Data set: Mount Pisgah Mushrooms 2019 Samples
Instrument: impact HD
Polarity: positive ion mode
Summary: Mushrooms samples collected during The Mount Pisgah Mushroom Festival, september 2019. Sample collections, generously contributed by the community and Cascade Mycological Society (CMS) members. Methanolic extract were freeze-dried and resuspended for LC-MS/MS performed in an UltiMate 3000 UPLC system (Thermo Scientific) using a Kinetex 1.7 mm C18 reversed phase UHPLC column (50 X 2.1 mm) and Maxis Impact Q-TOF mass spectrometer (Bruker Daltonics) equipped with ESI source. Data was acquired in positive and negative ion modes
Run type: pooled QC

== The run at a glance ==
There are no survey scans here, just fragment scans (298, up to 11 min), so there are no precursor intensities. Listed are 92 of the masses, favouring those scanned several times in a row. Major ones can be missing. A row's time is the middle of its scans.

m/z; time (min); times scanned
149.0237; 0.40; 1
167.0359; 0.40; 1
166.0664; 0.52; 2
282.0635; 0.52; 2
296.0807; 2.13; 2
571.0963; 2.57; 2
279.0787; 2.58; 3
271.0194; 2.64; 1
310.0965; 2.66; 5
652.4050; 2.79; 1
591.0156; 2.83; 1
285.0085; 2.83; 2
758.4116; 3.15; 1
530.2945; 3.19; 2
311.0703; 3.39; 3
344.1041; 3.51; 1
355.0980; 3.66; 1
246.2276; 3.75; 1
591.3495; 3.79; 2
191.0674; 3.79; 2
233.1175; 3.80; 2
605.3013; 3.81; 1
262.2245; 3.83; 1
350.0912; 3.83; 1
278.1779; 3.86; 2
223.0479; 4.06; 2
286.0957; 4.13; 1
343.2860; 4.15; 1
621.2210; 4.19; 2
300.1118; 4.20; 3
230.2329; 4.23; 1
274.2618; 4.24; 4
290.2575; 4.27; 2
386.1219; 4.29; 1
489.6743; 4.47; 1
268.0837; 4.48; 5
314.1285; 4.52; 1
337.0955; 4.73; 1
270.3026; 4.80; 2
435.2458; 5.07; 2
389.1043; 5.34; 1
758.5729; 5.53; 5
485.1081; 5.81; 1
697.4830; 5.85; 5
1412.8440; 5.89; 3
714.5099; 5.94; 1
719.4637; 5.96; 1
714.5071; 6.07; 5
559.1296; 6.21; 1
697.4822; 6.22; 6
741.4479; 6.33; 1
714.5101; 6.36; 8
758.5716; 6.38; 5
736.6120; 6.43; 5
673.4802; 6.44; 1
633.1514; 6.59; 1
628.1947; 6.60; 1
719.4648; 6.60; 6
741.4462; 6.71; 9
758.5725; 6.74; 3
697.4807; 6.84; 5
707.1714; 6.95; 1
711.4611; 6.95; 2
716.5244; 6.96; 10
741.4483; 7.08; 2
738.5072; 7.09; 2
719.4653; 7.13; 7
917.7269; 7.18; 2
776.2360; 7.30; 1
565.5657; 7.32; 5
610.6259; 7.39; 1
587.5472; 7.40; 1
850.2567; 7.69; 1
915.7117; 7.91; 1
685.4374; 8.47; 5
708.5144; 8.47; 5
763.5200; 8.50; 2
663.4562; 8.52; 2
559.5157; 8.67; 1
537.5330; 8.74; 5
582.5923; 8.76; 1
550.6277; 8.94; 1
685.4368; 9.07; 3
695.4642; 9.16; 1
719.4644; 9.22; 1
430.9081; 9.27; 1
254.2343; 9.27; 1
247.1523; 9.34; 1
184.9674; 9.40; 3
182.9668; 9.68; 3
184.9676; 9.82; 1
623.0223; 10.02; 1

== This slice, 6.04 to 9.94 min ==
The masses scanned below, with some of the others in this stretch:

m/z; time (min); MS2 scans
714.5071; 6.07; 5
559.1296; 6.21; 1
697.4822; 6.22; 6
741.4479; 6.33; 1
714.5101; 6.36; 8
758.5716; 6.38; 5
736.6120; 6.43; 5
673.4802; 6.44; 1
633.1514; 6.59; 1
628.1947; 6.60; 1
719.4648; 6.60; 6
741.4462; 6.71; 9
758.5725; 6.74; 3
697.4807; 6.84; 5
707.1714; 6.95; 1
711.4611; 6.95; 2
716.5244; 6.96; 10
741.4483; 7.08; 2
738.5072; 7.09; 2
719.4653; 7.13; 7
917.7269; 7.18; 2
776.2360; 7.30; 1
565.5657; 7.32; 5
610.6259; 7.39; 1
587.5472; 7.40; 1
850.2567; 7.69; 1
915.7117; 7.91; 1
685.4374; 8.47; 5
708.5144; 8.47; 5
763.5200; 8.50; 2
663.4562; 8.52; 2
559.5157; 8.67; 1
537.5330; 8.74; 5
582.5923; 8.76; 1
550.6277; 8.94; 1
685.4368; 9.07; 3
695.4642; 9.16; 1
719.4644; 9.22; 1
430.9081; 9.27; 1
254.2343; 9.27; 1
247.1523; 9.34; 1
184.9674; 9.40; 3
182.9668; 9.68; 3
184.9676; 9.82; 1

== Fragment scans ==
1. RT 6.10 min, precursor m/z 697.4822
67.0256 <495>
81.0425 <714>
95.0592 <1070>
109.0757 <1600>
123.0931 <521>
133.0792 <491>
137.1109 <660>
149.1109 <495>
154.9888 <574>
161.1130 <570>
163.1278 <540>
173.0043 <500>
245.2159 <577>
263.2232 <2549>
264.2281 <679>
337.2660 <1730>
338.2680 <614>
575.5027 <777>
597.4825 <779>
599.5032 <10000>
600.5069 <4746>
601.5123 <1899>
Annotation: Likely formula C39H69O8P ([M+H]+, ion C39H70O8P+).

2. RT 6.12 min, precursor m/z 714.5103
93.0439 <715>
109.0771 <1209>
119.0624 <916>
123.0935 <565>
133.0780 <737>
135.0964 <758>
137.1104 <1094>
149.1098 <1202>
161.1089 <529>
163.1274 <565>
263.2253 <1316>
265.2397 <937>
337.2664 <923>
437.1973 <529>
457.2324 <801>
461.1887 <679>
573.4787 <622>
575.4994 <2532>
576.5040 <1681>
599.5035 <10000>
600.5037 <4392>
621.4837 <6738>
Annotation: Ion formula probably C39H73NO8P+. This scan alone may not settle the call. (p = 0.84).
Assigned peaks:
263.2253 C17H29NO+•
457.2324 C23H38O7P+
621.4837 C34H70O7P+ (loss of C5H3NO)

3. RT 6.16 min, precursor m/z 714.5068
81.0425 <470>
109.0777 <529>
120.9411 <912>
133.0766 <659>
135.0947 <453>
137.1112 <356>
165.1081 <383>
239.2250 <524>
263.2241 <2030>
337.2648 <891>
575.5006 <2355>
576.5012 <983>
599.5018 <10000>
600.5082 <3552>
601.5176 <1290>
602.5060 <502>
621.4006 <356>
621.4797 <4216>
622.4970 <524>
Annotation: Ion formula probably C39H73NO8P+. (p = 0.78).
Assigned peaks:
263.2241 C17H29NO+•
575.5006 C37H67O4+
600.5082 C35H71NO4P+
622.4970 C37H69NO4P+ (loss of C2H4O4)

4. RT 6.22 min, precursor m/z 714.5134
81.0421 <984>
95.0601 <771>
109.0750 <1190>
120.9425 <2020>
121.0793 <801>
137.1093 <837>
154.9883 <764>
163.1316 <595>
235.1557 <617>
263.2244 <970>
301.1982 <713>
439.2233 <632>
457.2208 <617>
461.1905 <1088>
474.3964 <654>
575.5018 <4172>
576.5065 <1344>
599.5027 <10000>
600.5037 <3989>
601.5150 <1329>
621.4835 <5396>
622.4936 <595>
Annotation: Low-mass fragments fit 95.0601 C5H7N2+.

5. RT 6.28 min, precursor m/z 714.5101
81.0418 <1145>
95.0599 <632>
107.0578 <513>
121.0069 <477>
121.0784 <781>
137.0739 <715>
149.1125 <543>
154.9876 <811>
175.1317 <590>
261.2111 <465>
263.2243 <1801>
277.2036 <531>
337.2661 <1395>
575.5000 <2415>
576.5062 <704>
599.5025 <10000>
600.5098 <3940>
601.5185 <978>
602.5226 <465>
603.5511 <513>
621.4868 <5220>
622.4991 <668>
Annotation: Ion formula probably C39H73NO8P+. (p = 0.78).
Assigned peaks:
263.2243 C17H29NO+•
600.5098 C35H71NO4P+
621.4868 C34H70O7P+ (loss of C5H3NO)
622.4991 C37H69NO4P+ (loss of C2H4O4)

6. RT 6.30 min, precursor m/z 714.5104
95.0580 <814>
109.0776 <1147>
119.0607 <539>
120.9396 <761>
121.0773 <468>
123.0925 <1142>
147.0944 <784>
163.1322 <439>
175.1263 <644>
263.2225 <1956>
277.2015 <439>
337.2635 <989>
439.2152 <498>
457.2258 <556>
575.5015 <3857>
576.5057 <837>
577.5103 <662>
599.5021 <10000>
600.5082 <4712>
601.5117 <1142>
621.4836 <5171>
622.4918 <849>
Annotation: Ion formula probably C39H73NO8P+. This scan alone may not settle the call. (p = 0.80).
Assigned peaks:
163.1322 C8H19O3+
263.2225 C14H31O4+
277.2015 C14H29O5+
575.5015 C37H67O4+
621.4836 C34H70O7P+ (loss of C5H3NO)

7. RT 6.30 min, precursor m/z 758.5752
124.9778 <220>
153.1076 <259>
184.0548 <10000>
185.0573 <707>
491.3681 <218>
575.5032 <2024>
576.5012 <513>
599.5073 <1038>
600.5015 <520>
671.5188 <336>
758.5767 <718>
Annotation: Ion formula probably C42H81NO8P+. This scan alone may not settle the call. Much of the strong signal is not assigned to this ion.

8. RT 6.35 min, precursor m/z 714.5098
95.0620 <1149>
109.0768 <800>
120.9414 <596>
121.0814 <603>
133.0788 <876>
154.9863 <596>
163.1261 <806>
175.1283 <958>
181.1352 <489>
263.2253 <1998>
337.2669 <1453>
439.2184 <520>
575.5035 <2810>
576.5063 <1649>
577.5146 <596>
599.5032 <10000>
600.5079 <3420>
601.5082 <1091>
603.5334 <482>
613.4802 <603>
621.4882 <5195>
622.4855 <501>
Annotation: Ion formula probably C39H73NO8P+. This scan alone may not settle the call. (p = 0.76).
Assigned peaks:
263.2253 C17H29NO+•
575.5035 C37H67O4+

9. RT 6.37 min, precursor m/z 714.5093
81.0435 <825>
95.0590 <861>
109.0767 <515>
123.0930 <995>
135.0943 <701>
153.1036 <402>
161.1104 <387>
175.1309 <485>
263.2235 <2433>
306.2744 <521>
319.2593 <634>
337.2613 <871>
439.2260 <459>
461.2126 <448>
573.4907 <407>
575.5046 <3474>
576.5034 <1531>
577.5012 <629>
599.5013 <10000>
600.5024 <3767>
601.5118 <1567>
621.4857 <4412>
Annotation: Ion formula probably C39H73NO8P+. (p = 0.78).
Assigned peaks:
263.2235 C17H29NO+•
573.4907 C37H65O4+
575.5046 C37H67O4+
621.4857 C34H70O7P+ (loss of C5H3NO)

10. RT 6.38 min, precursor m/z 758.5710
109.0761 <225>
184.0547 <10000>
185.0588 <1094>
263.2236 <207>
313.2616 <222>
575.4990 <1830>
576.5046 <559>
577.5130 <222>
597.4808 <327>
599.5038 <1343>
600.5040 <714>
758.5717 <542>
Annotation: Ion formula probably C42H81NO8P+. This scan alone may not settle the call. Much of the strong signal is not assigned to this ion.

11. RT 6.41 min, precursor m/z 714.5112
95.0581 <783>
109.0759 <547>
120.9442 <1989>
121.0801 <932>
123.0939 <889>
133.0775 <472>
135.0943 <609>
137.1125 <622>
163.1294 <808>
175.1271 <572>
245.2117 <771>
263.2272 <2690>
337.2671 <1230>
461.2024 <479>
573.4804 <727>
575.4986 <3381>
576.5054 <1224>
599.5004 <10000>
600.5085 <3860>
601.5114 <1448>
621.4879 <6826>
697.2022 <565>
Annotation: Ion formula probably C39H73NO8P+. (p = 0.78).
Assigned peaks:
245.2117 C14H29O3+
600.5085 C35H71NO4P+

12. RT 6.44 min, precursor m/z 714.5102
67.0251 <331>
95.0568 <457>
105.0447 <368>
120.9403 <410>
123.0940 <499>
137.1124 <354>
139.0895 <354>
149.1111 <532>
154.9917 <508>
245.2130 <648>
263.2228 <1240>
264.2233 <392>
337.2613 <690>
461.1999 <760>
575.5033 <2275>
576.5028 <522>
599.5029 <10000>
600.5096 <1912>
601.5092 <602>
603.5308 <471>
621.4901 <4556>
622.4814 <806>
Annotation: Ion formula probably C39H73NO8P+. This scan alone may not settle the call. (p = 0.76).
Assigned peaks:
263.2228 C14H31O4+
575.5033 C37H67O4+
600.5096 C35H71NO4P+
621.4901 C37H68NO4P+•
622.4814 C33H69NO7P+ (loss of C6H4O)

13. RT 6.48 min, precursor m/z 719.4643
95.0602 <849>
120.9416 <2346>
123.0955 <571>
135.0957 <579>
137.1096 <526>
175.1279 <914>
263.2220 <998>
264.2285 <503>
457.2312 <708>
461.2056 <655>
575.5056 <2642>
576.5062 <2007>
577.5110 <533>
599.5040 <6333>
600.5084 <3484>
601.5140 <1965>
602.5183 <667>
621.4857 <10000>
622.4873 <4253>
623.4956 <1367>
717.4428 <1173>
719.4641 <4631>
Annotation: Ion formula probably C39H69NaO8P+. (p = 0.51).
Assigned peaks:
263.2220 C14H31O4+
457.2312 C21H39NaO7P+
461.2056 C23H35NaO6P+
575.5056 C37H67O4+
599.5040 C37H68NaO4+
621.4857 C39H66NaO4+ (loss of H3PO4)
719.4641 C39H69NaO8P+ precursor

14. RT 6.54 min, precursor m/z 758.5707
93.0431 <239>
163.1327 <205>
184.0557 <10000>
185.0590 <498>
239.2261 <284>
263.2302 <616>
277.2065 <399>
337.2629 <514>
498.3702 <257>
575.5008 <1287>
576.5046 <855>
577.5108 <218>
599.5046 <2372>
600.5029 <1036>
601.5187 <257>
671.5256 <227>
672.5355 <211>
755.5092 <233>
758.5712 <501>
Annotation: Ion formula probably C42H81NO8P+. This scan alone may not settle the call. Much of the strong signal is not assigned to this ion.

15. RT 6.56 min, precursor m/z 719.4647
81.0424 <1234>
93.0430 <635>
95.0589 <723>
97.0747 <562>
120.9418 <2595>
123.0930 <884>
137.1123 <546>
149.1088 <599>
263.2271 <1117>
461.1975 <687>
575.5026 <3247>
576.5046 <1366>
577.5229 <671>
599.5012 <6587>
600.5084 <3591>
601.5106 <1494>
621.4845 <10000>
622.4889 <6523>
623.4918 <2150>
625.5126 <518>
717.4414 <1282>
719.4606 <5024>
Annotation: Ion formula probably C39H69NaO8P+. (p = 0.51).
Assigned peaks:
599.5012 C37H68NaO4+
621.4845 C39H66NaO4+ (loss of H3PO4)
719.4606 C39H69NaO8P+ precursor

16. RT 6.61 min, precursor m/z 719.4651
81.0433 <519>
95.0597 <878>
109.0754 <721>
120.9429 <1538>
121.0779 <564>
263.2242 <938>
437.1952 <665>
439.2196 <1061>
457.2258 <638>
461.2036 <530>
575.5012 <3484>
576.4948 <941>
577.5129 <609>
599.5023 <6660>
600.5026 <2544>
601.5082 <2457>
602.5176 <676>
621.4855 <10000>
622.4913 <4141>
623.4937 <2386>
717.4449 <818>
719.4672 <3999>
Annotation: Ion formula probably C39H69NaO8P+. (p = 0.51).
Assigned peaks:
439.2196 C21H37NaO6P+
599.5023 C37H68NaO4+
621.4855 C39H66NaO4+ (loss of H3PO4)
719.4672 C39H69NaO8P+ precursor

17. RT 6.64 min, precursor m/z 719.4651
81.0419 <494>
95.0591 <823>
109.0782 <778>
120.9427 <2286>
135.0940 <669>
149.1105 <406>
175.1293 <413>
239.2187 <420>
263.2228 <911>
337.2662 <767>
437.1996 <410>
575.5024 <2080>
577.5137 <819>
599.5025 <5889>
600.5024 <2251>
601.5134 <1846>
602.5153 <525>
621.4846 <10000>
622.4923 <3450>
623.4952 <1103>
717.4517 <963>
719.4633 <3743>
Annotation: Ion formula probably C39H69NaO8P+. (p = 0.51).
Assigned peaks:
263.2228 C14H31O4+
599.5025 C37H68NaO4+
621.4846 C39H66NaO4+ (loss of H3PO4)
622.4923 C39H67NaO4+•
719.4633 C39H69NaO8P+ precursor

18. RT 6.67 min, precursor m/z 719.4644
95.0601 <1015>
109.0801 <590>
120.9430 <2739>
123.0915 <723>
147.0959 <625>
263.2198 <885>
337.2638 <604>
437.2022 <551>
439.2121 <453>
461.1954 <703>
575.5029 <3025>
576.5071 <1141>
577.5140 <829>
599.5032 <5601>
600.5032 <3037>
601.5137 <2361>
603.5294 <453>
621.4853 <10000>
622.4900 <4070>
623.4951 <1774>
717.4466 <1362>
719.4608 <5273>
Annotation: Ion formula probably C39H69NaO8P+. (p = 0.51).
Assigned peaks:
599.5032 C37H68NaO4+
621.4853 C39H66NaO4+ (loss of H3PO4)
719.4608 C39H69NaO8P+ precursor

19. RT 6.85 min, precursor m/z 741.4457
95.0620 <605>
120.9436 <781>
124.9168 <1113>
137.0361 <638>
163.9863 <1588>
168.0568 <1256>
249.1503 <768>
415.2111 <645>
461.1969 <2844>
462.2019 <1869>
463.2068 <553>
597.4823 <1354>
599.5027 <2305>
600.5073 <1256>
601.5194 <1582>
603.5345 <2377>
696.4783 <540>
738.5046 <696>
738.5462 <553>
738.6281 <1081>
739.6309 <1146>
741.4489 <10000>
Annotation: No confident match or formula.

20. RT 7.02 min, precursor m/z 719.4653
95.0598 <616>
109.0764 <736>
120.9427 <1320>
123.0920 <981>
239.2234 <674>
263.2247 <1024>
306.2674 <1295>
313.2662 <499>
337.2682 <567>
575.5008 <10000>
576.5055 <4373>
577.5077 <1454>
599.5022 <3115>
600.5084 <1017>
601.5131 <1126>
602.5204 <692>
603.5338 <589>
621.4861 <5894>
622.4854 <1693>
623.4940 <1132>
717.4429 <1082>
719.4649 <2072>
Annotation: Ion formula probably C39H69NaO8P+. This scan alone may not settle the call.

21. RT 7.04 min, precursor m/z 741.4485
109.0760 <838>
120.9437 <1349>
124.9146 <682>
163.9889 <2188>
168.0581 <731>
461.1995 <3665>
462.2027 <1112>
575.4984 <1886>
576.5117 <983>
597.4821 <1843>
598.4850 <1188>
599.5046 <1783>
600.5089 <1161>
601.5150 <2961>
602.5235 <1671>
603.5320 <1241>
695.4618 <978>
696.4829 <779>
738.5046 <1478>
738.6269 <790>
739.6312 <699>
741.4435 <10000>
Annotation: Low-mass fragments fit 109.0760 C6H9N2+.

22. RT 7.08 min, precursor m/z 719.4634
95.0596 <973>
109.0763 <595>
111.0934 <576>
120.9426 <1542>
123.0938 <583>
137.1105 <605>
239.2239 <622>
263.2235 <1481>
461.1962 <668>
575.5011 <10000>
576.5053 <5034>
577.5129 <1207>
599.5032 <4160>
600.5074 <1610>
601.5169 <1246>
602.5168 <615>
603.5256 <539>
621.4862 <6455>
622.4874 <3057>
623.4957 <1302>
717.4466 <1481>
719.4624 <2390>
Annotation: Ion formula probably C39H69NaO8P+. This scan alone may not settle the call.

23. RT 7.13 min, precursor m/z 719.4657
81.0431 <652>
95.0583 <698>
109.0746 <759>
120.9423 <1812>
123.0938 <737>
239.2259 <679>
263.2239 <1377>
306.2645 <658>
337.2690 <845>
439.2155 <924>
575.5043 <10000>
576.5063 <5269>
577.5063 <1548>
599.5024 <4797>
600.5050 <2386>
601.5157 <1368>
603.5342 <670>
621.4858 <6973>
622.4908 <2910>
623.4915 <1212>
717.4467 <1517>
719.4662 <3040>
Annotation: Likely formula C39H69O8P ([M+Na]+, ion C39H69NaO8P+). (p = 0.71). Likely class: Glycerophospholipids. This scan alone may not settle the call.
Assigned peaks:
575.5043 C37H67O4+
599.5024 C37H68NaO4+
621.4858 C39H66NaO4+ (loss of H3PO4)
719.4662 C39H69NaO8P+ precursor

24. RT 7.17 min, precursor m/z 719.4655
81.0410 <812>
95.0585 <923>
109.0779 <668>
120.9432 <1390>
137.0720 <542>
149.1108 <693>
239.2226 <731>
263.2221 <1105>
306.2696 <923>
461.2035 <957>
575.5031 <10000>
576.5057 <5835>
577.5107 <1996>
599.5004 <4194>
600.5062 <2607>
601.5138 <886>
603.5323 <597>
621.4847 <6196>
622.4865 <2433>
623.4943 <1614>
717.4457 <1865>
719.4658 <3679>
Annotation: Likely formula C39H69O8P ([M+Na]+, ion C39H69NaO8P+). (p = 0.75). Likely class: Glycerophospholipids. This scan alone may not settle the call.
Assigned peaks:
263.2221 C14H31O4+
599.5004 C37H68NaO4+
621.4847 C39H66NaO4+ (loss of H3PO4)
719.4658 C39H69NaO8P+ precursor

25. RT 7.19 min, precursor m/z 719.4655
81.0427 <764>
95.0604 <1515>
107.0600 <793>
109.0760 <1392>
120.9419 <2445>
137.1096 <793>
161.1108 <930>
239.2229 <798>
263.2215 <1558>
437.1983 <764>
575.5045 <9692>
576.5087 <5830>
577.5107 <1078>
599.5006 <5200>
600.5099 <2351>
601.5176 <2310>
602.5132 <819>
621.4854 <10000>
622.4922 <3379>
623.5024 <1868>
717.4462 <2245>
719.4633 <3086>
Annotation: Likely formula C39H69O8P ([M+Na]+, ion C39H69NaO8P+). (p = 0.75). Likely class: Glycerophospholipids. This scan alone may not settle the call.
Assigned peaks:
263.2215 C14H31O4+
575.5045 C37H67O4+
599.5006 C37H68NaO4+
621.4854 C39H66NaO4+ (loss of H3PO4)
622.4922 C39H67NaO4+•
623.5024 C39H68NaO4+ (loss of HO4P)
719.4633 C39H69NaO8P+ precursor

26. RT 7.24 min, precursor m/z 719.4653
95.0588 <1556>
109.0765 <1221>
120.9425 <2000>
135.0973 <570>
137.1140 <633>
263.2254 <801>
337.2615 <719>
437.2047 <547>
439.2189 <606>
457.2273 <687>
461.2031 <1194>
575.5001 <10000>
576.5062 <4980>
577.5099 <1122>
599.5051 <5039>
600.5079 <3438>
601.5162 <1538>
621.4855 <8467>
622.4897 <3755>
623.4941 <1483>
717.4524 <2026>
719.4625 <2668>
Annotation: Ion formula probably C39H69NaO8P+. This scan alone may not settle the call.

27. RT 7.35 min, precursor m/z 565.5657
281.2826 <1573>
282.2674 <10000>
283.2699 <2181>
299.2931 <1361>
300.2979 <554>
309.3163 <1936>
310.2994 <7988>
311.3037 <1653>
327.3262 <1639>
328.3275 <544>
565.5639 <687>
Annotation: Candidate ion formulas, none certain: C36H73N2O2+, score 0.19.

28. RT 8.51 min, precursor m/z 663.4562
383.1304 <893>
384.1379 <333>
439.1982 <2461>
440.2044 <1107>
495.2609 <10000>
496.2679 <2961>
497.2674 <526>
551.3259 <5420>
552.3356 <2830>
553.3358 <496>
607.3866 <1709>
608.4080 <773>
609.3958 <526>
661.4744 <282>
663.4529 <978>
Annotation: Ion formula probably C42H64O4P+. Another ion of the same compound would help confirm this. Much of the strong signal is not assigned to this ion.

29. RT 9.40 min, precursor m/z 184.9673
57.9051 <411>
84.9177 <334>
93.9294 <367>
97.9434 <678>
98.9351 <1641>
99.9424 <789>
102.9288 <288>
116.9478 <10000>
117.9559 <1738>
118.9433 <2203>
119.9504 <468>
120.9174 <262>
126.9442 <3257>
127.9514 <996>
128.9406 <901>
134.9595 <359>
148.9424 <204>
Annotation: Reads as inorganic or metal-containing ion. (p = 0.80)

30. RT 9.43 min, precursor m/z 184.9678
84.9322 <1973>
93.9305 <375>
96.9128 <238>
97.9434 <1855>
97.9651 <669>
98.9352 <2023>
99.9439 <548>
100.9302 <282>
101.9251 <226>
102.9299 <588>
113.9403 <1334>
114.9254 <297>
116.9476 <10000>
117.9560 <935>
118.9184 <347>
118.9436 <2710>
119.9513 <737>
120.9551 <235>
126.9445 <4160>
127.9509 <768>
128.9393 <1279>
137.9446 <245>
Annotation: Reads as inorganic or metal-containing ion. (p = 0.80)

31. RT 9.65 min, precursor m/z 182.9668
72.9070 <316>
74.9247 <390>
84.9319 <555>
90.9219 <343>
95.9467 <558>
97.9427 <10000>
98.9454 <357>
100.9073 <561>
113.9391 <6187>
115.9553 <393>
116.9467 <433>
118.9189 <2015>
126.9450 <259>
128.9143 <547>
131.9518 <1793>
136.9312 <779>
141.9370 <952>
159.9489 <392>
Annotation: Reads as inorganic or metal-containing ion. (p = 0.80)

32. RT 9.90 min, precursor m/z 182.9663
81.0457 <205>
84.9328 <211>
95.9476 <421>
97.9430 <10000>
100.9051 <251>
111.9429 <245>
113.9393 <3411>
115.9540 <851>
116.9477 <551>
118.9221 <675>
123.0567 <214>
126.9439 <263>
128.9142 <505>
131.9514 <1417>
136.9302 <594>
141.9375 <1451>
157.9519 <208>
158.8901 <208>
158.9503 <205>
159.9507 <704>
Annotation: Reads as inorganic or metal-containing ion. (p = 0.80)

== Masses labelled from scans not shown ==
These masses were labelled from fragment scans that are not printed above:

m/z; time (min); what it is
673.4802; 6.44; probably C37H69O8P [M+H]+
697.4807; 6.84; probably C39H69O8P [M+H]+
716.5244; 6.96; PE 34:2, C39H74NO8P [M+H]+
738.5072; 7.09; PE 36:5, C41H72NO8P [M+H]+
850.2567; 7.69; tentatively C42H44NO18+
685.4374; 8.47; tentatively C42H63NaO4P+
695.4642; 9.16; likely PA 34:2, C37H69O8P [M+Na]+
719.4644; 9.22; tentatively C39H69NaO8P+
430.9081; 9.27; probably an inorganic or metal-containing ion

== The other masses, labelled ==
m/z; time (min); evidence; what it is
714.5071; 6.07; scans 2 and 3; tentatively C39H73NO8P+
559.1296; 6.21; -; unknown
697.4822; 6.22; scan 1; probably C39H69O8P [M+H]+
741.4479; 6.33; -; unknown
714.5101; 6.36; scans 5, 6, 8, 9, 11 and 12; tentatively C39H73NO8P+
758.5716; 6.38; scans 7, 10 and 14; tentatively C42H81NO8P+ (the spectrum may be mixed)
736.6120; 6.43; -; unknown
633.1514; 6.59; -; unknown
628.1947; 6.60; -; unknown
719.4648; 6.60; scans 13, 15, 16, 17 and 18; tentatively C39H69NaO8P+
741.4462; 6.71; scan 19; unknown
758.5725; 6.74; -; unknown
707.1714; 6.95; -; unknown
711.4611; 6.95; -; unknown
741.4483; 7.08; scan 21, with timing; probably [M+2Na-H]+ of the molecule that gives 719.4653 (C39H69O8P)
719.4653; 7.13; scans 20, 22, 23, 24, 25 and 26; probably C39H69O8P [M+Na]+
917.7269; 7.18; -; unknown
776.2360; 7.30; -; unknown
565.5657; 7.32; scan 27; unknown
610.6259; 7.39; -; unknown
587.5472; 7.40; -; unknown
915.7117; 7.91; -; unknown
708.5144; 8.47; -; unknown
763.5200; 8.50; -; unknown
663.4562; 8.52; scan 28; tentatively C42H64O4P+ (the spectrum may be mixed)
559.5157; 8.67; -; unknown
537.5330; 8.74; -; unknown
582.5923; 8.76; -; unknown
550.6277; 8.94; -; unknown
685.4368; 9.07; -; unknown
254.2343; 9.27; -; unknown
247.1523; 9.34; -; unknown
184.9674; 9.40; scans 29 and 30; probably an inorganic or metal-containing ion
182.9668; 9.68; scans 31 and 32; probably an inorganic or metal-containing ion
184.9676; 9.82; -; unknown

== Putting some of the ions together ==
- At 7.13 min, 2 masses probably come from one molecule, C39H69O8P: 719.4653 [M+Na]+ and 741.4483 [M+2Na-H]+.